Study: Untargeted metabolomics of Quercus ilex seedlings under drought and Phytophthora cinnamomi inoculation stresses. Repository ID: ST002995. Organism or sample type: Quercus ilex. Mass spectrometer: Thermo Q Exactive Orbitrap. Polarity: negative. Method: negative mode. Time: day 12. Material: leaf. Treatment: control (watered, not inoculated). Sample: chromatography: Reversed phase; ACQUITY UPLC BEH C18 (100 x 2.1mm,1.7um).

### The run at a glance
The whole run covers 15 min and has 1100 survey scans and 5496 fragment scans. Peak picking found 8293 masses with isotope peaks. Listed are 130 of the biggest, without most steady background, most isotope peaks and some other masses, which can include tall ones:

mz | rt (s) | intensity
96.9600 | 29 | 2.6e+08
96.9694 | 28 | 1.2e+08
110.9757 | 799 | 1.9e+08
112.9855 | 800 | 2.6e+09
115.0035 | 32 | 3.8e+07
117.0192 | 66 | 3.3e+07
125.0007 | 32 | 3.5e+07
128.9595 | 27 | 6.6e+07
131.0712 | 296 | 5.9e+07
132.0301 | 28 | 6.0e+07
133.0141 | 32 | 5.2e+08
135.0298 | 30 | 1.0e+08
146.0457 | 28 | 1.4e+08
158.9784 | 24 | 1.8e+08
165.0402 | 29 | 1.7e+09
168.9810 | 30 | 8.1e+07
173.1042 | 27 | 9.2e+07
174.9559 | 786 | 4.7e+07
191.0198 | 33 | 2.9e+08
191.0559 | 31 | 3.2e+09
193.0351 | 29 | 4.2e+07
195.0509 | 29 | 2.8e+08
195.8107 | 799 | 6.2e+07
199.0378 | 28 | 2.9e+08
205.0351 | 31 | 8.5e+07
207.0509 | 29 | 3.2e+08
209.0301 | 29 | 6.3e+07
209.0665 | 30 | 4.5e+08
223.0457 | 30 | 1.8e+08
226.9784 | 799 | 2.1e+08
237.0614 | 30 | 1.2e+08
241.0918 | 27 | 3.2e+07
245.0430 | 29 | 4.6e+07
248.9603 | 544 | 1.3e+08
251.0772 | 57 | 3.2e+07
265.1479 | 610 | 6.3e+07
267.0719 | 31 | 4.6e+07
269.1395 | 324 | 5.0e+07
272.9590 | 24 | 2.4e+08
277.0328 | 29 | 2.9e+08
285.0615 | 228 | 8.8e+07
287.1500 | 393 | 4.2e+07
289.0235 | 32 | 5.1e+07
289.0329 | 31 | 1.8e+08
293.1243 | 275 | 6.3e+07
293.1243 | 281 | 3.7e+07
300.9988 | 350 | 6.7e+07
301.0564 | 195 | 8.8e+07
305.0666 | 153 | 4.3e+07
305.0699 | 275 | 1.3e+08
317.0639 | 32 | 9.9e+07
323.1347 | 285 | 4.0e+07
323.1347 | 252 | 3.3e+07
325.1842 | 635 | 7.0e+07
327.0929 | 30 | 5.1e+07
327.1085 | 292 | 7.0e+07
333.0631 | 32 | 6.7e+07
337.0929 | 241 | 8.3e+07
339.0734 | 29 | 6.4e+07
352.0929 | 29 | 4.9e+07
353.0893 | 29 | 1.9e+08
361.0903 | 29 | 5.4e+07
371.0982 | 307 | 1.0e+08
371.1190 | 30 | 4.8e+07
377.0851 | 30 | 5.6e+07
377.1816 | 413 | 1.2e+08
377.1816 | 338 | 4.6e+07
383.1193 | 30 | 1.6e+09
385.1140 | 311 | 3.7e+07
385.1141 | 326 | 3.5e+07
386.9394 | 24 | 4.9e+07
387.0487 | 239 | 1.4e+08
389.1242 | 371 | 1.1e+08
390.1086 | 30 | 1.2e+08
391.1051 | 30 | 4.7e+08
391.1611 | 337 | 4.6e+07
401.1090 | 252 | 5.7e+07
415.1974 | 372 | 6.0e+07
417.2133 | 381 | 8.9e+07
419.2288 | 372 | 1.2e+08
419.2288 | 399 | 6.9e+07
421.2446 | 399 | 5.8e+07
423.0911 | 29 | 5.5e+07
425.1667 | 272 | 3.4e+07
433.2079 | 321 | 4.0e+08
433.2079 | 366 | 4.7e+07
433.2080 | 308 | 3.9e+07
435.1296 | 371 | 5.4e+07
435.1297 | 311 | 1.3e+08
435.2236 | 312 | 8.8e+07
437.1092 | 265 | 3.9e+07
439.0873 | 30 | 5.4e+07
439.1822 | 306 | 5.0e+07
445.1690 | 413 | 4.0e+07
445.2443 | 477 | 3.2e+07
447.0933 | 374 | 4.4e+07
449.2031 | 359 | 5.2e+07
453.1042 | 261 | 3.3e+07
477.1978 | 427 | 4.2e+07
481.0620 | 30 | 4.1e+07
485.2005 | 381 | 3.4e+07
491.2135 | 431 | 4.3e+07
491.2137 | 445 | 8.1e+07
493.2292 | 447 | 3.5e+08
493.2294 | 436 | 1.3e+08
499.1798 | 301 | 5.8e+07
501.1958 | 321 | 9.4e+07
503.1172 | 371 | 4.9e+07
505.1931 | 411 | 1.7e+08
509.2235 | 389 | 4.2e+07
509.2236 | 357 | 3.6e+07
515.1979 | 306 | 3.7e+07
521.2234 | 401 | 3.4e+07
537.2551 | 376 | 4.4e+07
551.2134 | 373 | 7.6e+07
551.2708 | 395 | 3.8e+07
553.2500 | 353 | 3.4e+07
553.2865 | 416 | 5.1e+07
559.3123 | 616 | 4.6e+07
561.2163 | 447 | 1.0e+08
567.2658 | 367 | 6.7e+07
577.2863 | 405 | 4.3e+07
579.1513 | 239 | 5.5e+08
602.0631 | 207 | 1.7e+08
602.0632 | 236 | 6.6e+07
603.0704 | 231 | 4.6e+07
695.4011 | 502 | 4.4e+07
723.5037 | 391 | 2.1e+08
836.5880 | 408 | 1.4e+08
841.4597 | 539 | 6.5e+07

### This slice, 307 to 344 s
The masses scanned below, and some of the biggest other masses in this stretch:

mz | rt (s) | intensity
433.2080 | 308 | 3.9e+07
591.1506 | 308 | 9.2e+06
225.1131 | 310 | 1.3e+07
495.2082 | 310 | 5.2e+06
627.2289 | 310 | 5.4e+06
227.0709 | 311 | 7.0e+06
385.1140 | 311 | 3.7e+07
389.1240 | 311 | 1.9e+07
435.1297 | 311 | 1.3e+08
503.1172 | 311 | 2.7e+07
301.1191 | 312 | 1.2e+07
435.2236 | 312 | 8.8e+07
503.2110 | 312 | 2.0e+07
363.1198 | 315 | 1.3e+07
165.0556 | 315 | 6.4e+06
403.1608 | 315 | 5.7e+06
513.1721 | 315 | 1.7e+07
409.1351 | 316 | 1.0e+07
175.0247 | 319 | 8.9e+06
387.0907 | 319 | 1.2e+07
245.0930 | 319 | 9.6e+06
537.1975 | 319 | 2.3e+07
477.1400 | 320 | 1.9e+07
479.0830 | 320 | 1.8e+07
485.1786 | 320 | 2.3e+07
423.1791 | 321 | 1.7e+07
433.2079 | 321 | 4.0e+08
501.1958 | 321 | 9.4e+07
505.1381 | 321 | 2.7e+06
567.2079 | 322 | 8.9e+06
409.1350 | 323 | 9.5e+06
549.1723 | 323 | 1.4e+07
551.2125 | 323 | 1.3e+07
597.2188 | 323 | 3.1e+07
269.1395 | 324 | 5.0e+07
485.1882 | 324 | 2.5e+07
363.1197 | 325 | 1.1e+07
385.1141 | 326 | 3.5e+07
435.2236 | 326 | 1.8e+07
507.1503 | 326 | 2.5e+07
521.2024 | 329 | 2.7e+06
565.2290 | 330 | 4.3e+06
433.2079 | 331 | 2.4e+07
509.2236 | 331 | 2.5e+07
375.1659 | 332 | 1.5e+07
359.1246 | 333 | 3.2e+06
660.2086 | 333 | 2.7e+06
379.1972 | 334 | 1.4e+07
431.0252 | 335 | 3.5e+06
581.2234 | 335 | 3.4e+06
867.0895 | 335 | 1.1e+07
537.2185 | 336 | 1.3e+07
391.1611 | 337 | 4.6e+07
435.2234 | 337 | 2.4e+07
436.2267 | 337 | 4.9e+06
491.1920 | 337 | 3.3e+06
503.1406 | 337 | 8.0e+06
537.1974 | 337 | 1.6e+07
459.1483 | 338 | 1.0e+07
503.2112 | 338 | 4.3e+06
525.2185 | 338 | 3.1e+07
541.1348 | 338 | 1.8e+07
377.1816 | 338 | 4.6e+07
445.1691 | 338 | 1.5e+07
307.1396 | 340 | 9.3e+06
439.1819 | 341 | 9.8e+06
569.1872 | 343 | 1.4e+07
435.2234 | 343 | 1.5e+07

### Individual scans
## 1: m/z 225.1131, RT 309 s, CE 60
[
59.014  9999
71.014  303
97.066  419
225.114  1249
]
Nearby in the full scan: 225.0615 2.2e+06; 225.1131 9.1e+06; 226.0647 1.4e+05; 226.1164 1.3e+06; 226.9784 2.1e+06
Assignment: Likely formula C12H18O4 ([M-H]-, ion C12H17O4-).
Ranked candidates for C12H18O4 [M-H]-: 12-hydroxyjasmonic acid, O=C(O)CC1CCC(=O)C1CC=CCCO: 0.42 | 4'-hydroxyjasmonic acid, CC(O)C=CCC1C(=O)CCC1CC(=O)O: 0.06 | not listed: 0.52
Peak assignments: 59.014 = C2H3O2- (C10H14O2 lost) | 97.066 = C6H9O- (C6H8O3 lost) | 225.114 = C12H17O4- precursor

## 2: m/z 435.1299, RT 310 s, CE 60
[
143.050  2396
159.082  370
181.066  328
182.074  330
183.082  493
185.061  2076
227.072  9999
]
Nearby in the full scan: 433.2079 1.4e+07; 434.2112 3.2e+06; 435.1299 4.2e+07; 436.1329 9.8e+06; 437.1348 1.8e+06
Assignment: [M+HCOO]-, C20H22O8, OCC1OC(Oc2cc(O)cc(C=Cc3ccc(O)cc3)c2)C(O)C(O)C1O, Piceid [level 2] Isomers are not excluded. Class: Phenylpropanoids and polyketides > Stilbenes.
Peak assignments: 143.050 = C10H7O- | 159.082 = C11H11O- | 181.066 = C13H9O- | 183.082 = C13H11O- | 185.061 = C12H9O2- | 227.072 = C14H11O3-

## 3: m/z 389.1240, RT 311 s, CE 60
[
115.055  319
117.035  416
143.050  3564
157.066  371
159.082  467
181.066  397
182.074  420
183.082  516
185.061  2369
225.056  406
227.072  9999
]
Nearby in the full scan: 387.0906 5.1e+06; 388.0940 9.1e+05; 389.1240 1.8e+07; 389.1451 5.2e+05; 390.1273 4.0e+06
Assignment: Comes out with scan 2, and together they fit one molecule, C20H22O8, as [M+HCOO]- there and [M-H]- here. [M-H]- of Piceid (C20H22O8); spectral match. OCC1OC(Oc2cc(O)cc(C=Cc3ccc(O)cc3)c2)C(O)C(O)C1O No standard was run, so an isomer is possible. Class: Phenylpropanoids and polyketides > Stilbenes.
Peak assignments: 143.050 = C10H7O- | 157.066 = C11H9O- | 159.082 = C11H11O- | 181.066 = C13H9O- | 183.082 = C13H11O- | 185.061 = C12H9O2- | 225.056 = C14H9O3- (C6H12O5 lost) | 227.072 = C14H11O3- (C6H10O5 lost)

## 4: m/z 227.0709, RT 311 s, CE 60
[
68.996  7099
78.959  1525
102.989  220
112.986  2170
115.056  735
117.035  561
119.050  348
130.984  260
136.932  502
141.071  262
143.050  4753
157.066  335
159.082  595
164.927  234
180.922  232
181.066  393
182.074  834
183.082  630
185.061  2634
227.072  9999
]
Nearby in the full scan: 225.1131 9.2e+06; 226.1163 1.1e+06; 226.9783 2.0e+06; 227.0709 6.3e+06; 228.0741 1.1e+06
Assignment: The ion is C14H11O3-.

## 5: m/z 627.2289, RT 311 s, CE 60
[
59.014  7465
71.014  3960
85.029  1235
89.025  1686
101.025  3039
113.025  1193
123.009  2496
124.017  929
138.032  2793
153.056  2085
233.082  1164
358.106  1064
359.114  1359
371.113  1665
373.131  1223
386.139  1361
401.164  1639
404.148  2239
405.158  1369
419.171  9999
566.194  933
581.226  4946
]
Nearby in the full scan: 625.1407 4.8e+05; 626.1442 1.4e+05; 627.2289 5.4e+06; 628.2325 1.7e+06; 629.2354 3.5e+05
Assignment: The ion is C29H39O15-.
Peak assignments: 59.014 = C2H3O2- | 71.014 = C3H3O2- | 85.029 = C4H5O2- | 89.025 = C3H5O3- | 101.025 = C4H5O3- | 113.025 = C5H5O3- | 138.032 = C7H6O3-• | 153.056 = C8H9O3- | 233.082 = C13H13O4- | 358.106 = C19H18O7-• | 359.114 = C19H19O7- | 371.113 = C20H19O7- | 404.148 = C21H24O8-• | 419.171 = C22H27O8- | 581.226 = C28H37O13- (CH2O2 lost)

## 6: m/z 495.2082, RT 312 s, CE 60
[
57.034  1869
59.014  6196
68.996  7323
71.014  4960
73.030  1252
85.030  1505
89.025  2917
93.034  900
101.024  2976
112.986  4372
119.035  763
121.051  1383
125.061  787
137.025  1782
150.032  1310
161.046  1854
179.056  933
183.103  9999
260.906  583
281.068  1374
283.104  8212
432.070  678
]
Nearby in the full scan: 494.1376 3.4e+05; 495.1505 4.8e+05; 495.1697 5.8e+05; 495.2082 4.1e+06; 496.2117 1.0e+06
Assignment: Likely formula C20H34O11 ([M+HCOO]-, ion C21H35O13-).
Peak assignments: 57.034 = C3H5O- | 59.014 = C2H3O2- | 71.014 = C3H3O2- | 73.030 = C3H5O2- | 85.030 = C4H5O2- | 89.025 = C3H5O3- | 93.034 = C6H5O- | 101.024 = C4H5O3- | 119.035 = C4H7O4- | 121.051 = C4H9O4- | 125.061 = C7H9O2- | 137.025 = C7H5O3- | 150.032 = C8H6O3-• | 161.046 = C6H9O5- | 179.056 = C6H11O6- | 183.103 = C10H15O3- | 283.104 = C10H19O9-

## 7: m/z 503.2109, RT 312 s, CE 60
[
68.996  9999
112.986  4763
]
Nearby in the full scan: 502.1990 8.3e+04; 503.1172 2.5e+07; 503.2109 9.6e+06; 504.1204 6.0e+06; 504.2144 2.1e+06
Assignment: Best ion formula, uncertain: C21H36NaO12-. This ion alone may not settle the call. The spectrum may be mixed.
Peak assignments: 68.996 = CH2NaO2- | 112.986 = C2H2NaO4-

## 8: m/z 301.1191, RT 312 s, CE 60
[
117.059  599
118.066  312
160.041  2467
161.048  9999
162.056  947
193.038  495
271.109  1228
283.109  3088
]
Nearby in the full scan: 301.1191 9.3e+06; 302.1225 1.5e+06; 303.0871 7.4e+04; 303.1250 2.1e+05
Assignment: Best ion formula, uncertain: C16H17N2O4-.
Ranked candidates for C16H18N2O4 [M-H]-: Cc1ncc(CO)c(C2NCCc3cc(O)c(O)cc32)c1O: 0.16 | not listed: 0.84
Peak assignments: 160.041 = C9H6NO2- (C7H11NO2 lost) | 161.048 = C9H7NO2-• | 162.056 = C9H8NO2- (C7H9NO2 lost) | 271.109 = C15H15N2O3- (CH2O lost) | 283.109 = C16H15N2O3- (H2O lost)

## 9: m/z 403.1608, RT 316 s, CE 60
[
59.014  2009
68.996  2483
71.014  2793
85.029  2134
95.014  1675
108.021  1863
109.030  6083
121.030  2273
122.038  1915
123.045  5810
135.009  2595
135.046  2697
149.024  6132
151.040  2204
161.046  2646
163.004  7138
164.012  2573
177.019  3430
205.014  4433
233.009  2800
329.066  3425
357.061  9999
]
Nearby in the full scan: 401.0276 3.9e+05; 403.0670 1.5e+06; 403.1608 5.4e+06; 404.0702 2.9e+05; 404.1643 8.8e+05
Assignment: Best ion formula, uncertain: C18H27O10-.
Peak assignments: 59.014 = C2H3O2- | 71.014 = C3H3O2- | 85.029 = C4H5O2- | 95.014 = C5H3O2- | 108.021 = C6H4O2-• | 109.030 = C6H5O2- | 121.030 = C7H5O2- | 122.038 = C7H6O2-• | 123.045 = C7H7O2- | 135.046 = C8H7O2- | 149.024 = C8H5O3- | 151.040 = C8H7O3- | 161.046 = C6H9O5- | 177.019 = C9H5O4-

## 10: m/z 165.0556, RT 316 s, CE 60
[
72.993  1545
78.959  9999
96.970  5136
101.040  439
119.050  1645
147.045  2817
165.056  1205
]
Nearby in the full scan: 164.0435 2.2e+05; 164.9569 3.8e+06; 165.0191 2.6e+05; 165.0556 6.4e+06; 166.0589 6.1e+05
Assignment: The ion is C9H9O3-. Some main peaks are unassigned, so the spectrum may be mixed.

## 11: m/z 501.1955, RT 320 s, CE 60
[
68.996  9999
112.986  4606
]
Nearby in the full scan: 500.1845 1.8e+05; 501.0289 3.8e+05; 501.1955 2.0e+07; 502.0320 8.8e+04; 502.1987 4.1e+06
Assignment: The ion is C21H34NaO12-. This ion alone may not settle the call.
Peak assignments: 68.996 = CH2NaO2- | 112.986 = C2H2NaO4-

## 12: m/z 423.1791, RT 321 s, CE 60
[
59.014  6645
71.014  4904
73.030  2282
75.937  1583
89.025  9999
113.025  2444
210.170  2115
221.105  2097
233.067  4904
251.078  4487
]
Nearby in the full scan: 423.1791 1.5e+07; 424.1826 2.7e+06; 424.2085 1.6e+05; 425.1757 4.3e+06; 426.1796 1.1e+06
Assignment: By mass alone: 113.025 C5H5O3-, 89.025 C3H5O3-, 73.030 C3H5O2-, 71.014 C3H3O2-, 59.014 C2H3O2-. Commonly read as 113.025 (hexuronic acid or hexose fragment), 89.025 (lactate), though other structures fit. Candidate ion formulas, none certain: C19H32ClO8- 0.22. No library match.

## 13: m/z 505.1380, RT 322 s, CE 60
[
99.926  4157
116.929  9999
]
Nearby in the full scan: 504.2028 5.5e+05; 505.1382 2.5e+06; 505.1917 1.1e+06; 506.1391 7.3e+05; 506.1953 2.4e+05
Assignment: Best ion formula, uncertain: C21H27O14-. The selected precursor is its M+2 isotope peak.

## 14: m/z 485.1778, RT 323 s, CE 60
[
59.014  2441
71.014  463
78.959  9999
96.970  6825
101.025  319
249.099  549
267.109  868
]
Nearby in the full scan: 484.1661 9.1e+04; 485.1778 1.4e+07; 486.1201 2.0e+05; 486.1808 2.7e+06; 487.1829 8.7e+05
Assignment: Candidate ion formulas, none certain: C19H34O12P- 0.55. If right, neutral C19H35O12P, [M-H]-. If C19H34O12P-: fragments: 267.109 C10H19O8-, 249.099 C10H17O7-, 96.970 H2O4P-, 78.959 O3P-, 71.014 C3H3O2-, 59.014 C2H3O2-. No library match.

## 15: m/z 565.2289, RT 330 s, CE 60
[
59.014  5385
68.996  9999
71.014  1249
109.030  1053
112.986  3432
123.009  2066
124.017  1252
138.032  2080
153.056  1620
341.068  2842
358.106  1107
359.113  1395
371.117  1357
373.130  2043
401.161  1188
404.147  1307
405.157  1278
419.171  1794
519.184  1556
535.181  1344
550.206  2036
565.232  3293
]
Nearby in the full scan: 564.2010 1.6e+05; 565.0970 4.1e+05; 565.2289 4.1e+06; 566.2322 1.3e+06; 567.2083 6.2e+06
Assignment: The ion is C28H37O12-. Likely class: Lignan glycosides.
Peak assignments: 59.014 = C2H3O2- | 71.014 = C3H3O2- | 109.030 = C6H5O2- | 124.017 = C6H4O3-• | 138.032 = C7H6O3-• | 153.056 = C8H9O3- | 358.106 = C19H18O7-• | 359.113 = C19H19O7- | 373.130 = C20H21O7- (C8H16O5 lost) | 401.161 = C22H25O7- (C6H12O5 lost) | 404.147 = C21H24O8-• | 405.157 = C21H25O8- (C7H12O4 lost) | 419.171 = C22H27O8- (C6H10O4 lost) | 550.206 = C27H34O12-• | 565.232 = C28H37O12- precursor

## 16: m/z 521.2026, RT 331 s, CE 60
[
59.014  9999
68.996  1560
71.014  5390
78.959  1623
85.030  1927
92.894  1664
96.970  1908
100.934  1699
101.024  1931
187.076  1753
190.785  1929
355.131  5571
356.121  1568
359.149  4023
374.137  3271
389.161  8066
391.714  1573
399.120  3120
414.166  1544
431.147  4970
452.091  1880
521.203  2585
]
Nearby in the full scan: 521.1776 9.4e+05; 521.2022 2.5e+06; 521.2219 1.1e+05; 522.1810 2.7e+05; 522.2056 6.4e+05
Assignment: Best ion formula, uncertain: C26H33O11-.

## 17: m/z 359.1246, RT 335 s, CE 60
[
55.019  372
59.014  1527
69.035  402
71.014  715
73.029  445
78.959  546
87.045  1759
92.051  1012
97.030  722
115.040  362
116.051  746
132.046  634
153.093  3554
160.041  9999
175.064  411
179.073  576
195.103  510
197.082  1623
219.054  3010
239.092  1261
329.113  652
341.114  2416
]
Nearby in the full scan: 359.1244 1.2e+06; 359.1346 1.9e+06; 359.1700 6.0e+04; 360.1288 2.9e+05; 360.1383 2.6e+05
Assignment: Best ion formula, uncertain: C18H19N2O6-. The spectrum may be mixed.
Peak assignments: 59.014 = C2H3O2- | 69.035 = C4H5O- | 71.014 = C3H3O2- | 73.029 = C3H5O2- | 87.045 = C4H7O2- | 92.051 = C6H6N- | 97.030 = C5H5O2- | 116.051 = C8H6N- | 132.046 = C8H6NO- | 153.093 = C9H13O2- | 160.041 = C9H6NO2- (C9H13NO4 lost) | 195.103 = C11H15O3- (C7H4N2O3 lost) | 197.082 = C10H13O4- (C8H6N2O2 lost) | 219.054 = C11H9NO4-• | 239.092 = C12H15O5- (C6H4N2O lost) | 341.114 = C18H17N2O5- (H2O lost)

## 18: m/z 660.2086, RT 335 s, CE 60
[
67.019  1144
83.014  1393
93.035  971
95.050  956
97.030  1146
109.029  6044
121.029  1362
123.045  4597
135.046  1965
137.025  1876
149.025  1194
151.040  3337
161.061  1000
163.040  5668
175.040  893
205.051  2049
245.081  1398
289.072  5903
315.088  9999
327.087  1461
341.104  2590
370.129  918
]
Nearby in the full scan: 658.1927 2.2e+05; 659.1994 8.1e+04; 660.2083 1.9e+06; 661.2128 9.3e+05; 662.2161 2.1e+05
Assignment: Candidate ion formulas, none certain: C35H34NO12- 0.89. If right, neutral C35H35NO12, [M-H]-. If C35H34NO12-: fragments: 370.129 C20H20NO6-, 341.104 C19H17O6-, 315.088 C17H15O6-, 289.072 C15H13O6-, 205.051 C11H9O4-, 175.040 C10H7O3-, 163.040 C9H7O3-, 161.061 C10H9O2-, 151.040 C8H7O3-, 149.025 C8H5O3-, 137.025 C7H5O3-, 135.046 C8H7O2-, 123.045 C7H7O2-, 121.029 C7H5O2-, 109.029 C6H5O2-, 97.030 C5H5O2-, 95.050 C6H7O-, 93.035 C6H5O-, 83.014 C4H3O2-, 67.019 C4H3O-. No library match.

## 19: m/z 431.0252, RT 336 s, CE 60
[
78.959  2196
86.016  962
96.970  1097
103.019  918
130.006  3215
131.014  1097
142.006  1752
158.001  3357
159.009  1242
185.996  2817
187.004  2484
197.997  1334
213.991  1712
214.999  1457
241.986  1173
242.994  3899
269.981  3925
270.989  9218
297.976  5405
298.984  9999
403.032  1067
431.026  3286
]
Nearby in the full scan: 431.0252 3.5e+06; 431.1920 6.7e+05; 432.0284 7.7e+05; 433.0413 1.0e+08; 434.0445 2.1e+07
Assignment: Precursor loses C5H8O4 to 298.984. No formula scored well. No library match.

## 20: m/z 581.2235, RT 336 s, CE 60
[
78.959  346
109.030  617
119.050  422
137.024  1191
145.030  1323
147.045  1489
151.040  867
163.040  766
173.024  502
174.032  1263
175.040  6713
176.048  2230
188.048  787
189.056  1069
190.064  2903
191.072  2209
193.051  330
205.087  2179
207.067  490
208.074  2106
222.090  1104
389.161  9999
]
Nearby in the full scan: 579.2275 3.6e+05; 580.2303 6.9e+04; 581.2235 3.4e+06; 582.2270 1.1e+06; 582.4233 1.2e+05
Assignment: Tentatively Tortoside B (Manglieside E), COc1cc(C2OCC(Cc3cc(OC)c(OC4OC(CO)C(O)C(O)C4O)c(OC)c3)C2CO)cc(OC)c1O or a related isomer (C28H38O13, [M-H]-).
Peak assignments: 109.030 = C6H5O2- | 119.050 = C8H7O- | 137.024 = C7H5O3- | 145.030 = C9H5O2- | 147.045 = C9H7O2- | 151.040 = C8H7O3- | 163.040 = C9H7O3- | 174.032 = C10H6O3-• | 175.040 = C10H7O3- | 176.048 = C10H8O3-• | 189.056 = C11H9O3- | 190.064 = C11H10O3-• | 191.072 = C11H11O3- | 205.087 = C12H13O3- | 207.067 = C11H11O4- | 208.074 = C11H12O4-• | 222.090 = C12H14O4-• | 389.161 = C21H25O7- (C7H12O6 lost)

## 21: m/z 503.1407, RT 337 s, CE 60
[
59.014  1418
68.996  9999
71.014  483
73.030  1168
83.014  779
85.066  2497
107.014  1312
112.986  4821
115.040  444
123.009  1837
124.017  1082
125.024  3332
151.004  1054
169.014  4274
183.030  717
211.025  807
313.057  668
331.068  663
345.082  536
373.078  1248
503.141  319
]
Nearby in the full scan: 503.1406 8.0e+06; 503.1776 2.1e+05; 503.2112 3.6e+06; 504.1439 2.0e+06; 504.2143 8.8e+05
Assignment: Likely formula C21H28O14 ([M-H]-, ion C21H27O14-). This scan alone may not settle the call.
Peak assignments: 59.014 = C2H3O2- | 71.014 = C3H3O2- | 73.030 = C3H5O2- | 83.014 = C4H3O2- | 85.066 = C5H9O- | 115.040 = C5H7O3- | 124.017 = C6H4O3-• | 125.024 = C6H5O3- | 169.014 = C7H5O5- | 183.030 = C8H7O5- | 211.025 = C9H7O6- | 313.057 = C13H13O9- (C8H14O5 lost) | 331.068 = C13H15O10- (C8H12O4 lost) | 345.082 = C14H17O10- (C7H10O4 lost) | 373.078 = C15H17O11- (C6H10O3 lost) | 503.141 = C21H27O14- precursor

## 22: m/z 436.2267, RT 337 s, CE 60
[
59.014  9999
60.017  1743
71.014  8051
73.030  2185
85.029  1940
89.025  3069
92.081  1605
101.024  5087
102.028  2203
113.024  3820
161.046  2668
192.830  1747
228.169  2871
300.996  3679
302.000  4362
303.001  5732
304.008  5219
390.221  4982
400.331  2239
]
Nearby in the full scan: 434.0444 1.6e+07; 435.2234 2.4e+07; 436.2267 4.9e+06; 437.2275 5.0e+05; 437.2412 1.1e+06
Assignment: The ion is C20H35O10-. The selected precursor is its M+1 isotope peak.

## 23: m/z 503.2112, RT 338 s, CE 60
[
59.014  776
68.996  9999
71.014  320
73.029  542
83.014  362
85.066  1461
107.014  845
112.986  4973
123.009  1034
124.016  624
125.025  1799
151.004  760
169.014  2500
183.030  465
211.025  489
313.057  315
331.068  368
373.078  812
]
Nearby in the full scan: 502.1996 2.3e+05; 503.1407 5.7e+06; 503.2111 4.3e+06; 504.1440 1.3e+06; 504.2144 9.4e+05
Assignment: Best ion formula, uncertain: C21H36NaO12-. This ion alone may not settle the call. The spectrum may be mixed.
Peak assignments: 59.014 = C2H3O2- | 68.996 = CH2NaO2- | 73.029 = C3H5O2- | 85.066 = C5H9O- | 112.986 = C2H2NaO4- | 125.025 = C6H5O3- | 169.014 = C7H5O5- | 183.030 = C8H7O5- | 211.025 = C9H7O6-

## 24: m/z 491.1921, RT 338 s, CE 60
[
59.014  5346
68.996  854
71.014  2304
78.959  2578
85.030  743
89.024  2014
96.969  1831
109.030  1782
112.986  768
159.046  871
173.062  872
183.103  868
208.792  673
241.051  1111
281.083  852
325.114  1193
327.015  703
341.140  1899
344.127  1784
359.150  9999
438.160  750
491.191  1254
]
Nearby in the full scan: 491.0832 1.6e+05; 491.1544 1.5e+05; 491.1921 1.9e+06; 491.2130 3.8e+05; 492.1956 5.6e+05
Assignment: Tentatively Schizandriside, COc1cc(C2c3cc(O)c(OC)cc3CC(CO)C2COC2OCC(O)C(O)C2O)ccc1O or a related isomer (C25H32O10, [M-H]-). Likely class: Lignan glycosides.
Ranked candidates for C25H32O10 [M-H]-: Schizandriside, COc1cc(C2c3cc(O)c(OC)cc3CC(CO)C2COC2OCC(O)C(O)C2O)ccc1O: 0.33 | COc1cc(C2c3cc(O)c(OC)cc3CC(COC3OCC(O)C(O)C3O)C2CO)ccc1O: 0.05 | Isolariciresinol 9'-O-arabinofuranoside, COc1cc(C2c3cc(O)c(OC)cc3CC(CO)C2COC2OC(CO)C(O)C2O)ccc1O: 0.04 | COc1ccc(C2Cc3cc(OC)c(O)cc3C(CO)C2COC2OCC(O)C(O)C2O)cc1O: 0.04 | not listed: 0.54
Peak assignments: 59.014 = C2H3O2- | 71.014 = C3H3O2- | 85.030 = C4H5O2- | 89.024 = C3H5O3- | 109.030 = C6H5O2- | 159.046 = C10H7O2- | 173.062 = C11H9O2- | 183.103 = C10H15O3- | 241.051 = C14H9O4- | 325.114 = C12H21O10- (C13H10 lost) | 341.140 = C20H21O5- (C5H10O5 lost) | 344.127 = C19H20O6-• | 359.150 = C20H23O6- (C5H8O4 lost) | 491.191 = C25H31O10- precursor

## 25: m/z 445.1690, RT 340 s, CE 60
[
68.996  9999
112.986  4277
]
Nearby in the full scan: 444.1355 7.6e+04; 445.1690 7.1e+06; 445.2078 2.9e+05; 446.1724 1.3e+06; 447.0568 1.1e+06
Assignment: Best ion formula, uncertain: C18H30NaO11-. This ion alone may not settle the call.
Peak assignments: 68.996 = CH2NaO2- | 112.986 = C2H2NaO4-

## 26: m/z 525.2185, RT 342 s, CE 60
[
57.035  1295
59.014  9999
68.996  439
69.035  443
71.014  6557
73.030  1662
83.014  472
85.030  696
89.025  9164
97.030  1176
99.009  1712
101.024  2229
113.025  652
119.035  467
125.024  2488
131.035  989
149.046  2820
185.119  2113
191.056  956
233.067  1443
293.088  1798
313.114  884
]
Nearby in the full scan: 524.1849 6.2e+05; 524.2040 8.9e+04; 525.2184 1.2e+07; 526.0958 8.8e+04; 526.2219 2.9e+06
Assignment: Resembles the [M+HCOO]- spectrum of a known compound (CC(C)=CCCC(C)=CCOC1OC(COC2OCC(O)(CO)C2O)C(O)C(O)C1O, m/z 493.2291); the precursor differs by +O2. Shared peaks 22, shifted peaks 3. That gives C21H36O12 ([M+HCOO]-). Likely change: two more oxygens. The scaffold is a hypothesis.
Peak assignments: 57.035 = C3H5O- | 59.014 = C2H3O2- | 69.035 = C4H5O- | 71.014 = C3H3O2- | 73.030 = C3H5O2- | 83.014 = C4H3O2- | 85.030 = C4H5O2- | 89.025 = C3H5O3- | 97.030 = C5H5O2- | 99.009 = C4H3O3- | 101.024 = C4H5O3- | 113.025 = C5H5O3- | 119.035 = C4H7O4- | 125.024 = C6H5O3- | 131.035 = C5H7O4- | 149.046 = C5H9O5- | 191.056 = C7H11O6- | 233.067 = C9H13O7- | 293.088 = C11H17O9-

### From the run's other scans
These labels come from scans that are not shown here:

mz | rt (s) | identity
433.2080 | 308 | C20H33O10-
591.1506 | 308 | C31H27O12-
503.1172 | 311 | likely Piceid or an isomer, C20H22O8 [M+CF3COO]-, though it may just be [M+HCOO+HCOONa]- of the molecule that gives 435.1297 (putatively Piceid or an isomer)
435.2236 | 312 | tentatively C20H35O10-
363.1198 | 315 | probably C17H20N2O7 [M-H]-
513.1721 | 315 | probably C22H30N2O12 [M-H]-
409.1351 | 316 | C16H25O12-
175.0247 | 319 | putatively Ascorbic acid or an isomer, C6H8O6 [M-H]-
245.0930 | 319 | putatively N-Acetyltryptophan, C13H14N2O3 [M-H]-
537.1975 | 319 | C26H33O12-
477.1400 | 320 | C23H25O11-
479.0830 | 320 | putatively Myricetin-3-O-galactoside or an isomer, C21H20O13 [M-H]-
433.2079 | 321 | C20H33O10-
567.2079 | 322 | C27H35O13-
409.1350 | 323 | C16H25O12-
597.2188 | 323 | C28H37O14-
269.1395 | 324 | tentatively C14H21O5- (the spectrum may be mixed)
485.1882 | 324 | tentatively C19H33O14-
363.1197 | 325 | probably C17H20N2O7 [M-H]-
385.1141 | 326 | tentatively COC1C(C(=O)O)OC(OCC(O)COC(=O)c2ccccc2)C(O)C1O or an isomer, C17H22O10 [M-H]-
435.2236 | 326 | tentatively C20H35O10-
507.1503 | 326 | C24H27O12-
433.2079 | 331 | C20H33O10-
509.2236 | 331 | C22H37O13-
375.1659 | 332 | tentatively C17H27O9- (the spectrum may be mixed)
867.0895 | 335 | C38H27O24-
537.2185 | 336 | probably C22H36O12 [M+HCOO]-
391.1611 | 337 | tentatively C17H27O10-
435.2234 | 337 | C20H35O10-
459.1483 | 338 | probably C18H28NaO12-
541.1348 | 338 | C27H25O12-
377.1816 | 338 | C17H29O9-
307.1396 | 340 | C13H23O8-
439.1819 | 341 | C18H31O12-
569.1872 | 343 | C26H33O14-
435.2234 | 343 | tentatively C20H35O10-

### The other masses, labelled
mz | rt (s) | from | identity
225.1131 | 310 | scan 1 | probably C12H18O4 [M-H]-
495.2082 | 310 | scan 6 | probably C20H34O11 [M+HCOO]-
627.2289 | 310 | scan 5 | C29H39O15-
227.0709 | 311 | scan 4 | probably C14H11O3-
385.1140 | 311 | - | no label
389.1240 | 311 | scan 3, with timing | probably [M-H]- of the molecule that gives 435.1297 (putatively Piceid or an isomer)
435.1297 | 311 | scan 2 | putatively Piceid or an isomer, C20H22O8 [M+HCOO]-
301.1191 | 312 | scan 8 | tentatively C16H17N2O4-
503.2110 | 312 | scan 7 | tentatively C21H36NaO12- (the spectrum may be mixed)
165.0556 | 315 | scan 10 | probably C9H9O3- (the spectrum may be mixed)
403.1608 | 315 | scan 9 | tentatively C18H27O10-
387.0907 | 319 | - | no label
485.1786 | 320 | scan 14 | no label
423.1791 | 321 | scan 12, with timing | probably [M+Cl]- of the molecule that gives 433.2079 (C19H32O8)
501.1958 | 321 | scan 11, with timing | probably [M+HCOO+HCOONa]- of the molecule that gives 433.2079 (C19H32O8)
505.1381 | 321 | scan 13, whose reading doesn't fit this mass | no label
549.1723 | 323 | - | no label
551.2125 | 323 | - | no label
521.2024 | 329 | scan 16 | tentatively C26H33O11-
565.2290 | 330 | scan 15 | C28H37O12-
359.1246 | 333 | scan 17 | tentatively C18H19N2O6- (the spectrum may be mixed)
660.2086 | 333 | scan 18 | no label
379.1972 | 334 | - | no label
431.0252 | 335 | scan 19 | no label
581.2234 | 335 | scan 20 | tentatively Tortoside B (Manglieside E) or an isomer, C28H38O13 [M-H]-
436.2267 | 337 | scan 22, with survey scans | probably an isotope peak of 435.2234
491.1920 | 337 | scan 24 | tentatively Schizandriside or an isomer, C25H32O10 [M-H]-
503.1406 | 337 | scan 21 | probably C21H28O14 [M-H]-
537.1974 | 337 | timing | probably [M+HCOO]- of the molecule that gives 491.1920 (tentatively Schizandriside or an isomer)
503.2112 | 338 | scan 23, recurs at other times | tentatively C21H36NaO12- (the spectrum may be mixed) (perhaps background, or a peak's tail)
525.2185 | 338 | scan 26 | probably C21H36O12 [M+HCOO]-
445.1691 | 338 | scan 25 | tentatively C18H30NaO11-

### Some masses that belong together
- At 311 s, 2 masses probably come from one molecule, putatively Piceid or an isomer (C20H22O8): 435.1297 [M+HCOO]- and 389.1240 [M-H]-.
- At 321 s, 3 masses probably come from one molecule, C19H32O8: 433.2079 [M+HCOO]-, 423.1791 [M+Cl]- and 501.1958 [M+HCOO+HCOONa]-.
- At 337 s, 2 masses probably come from one molecule, tentatively Schizandriside or an isomer (C25H32O10): 491.1920 [M-H]- and 537.1974 [M+HCOO]-.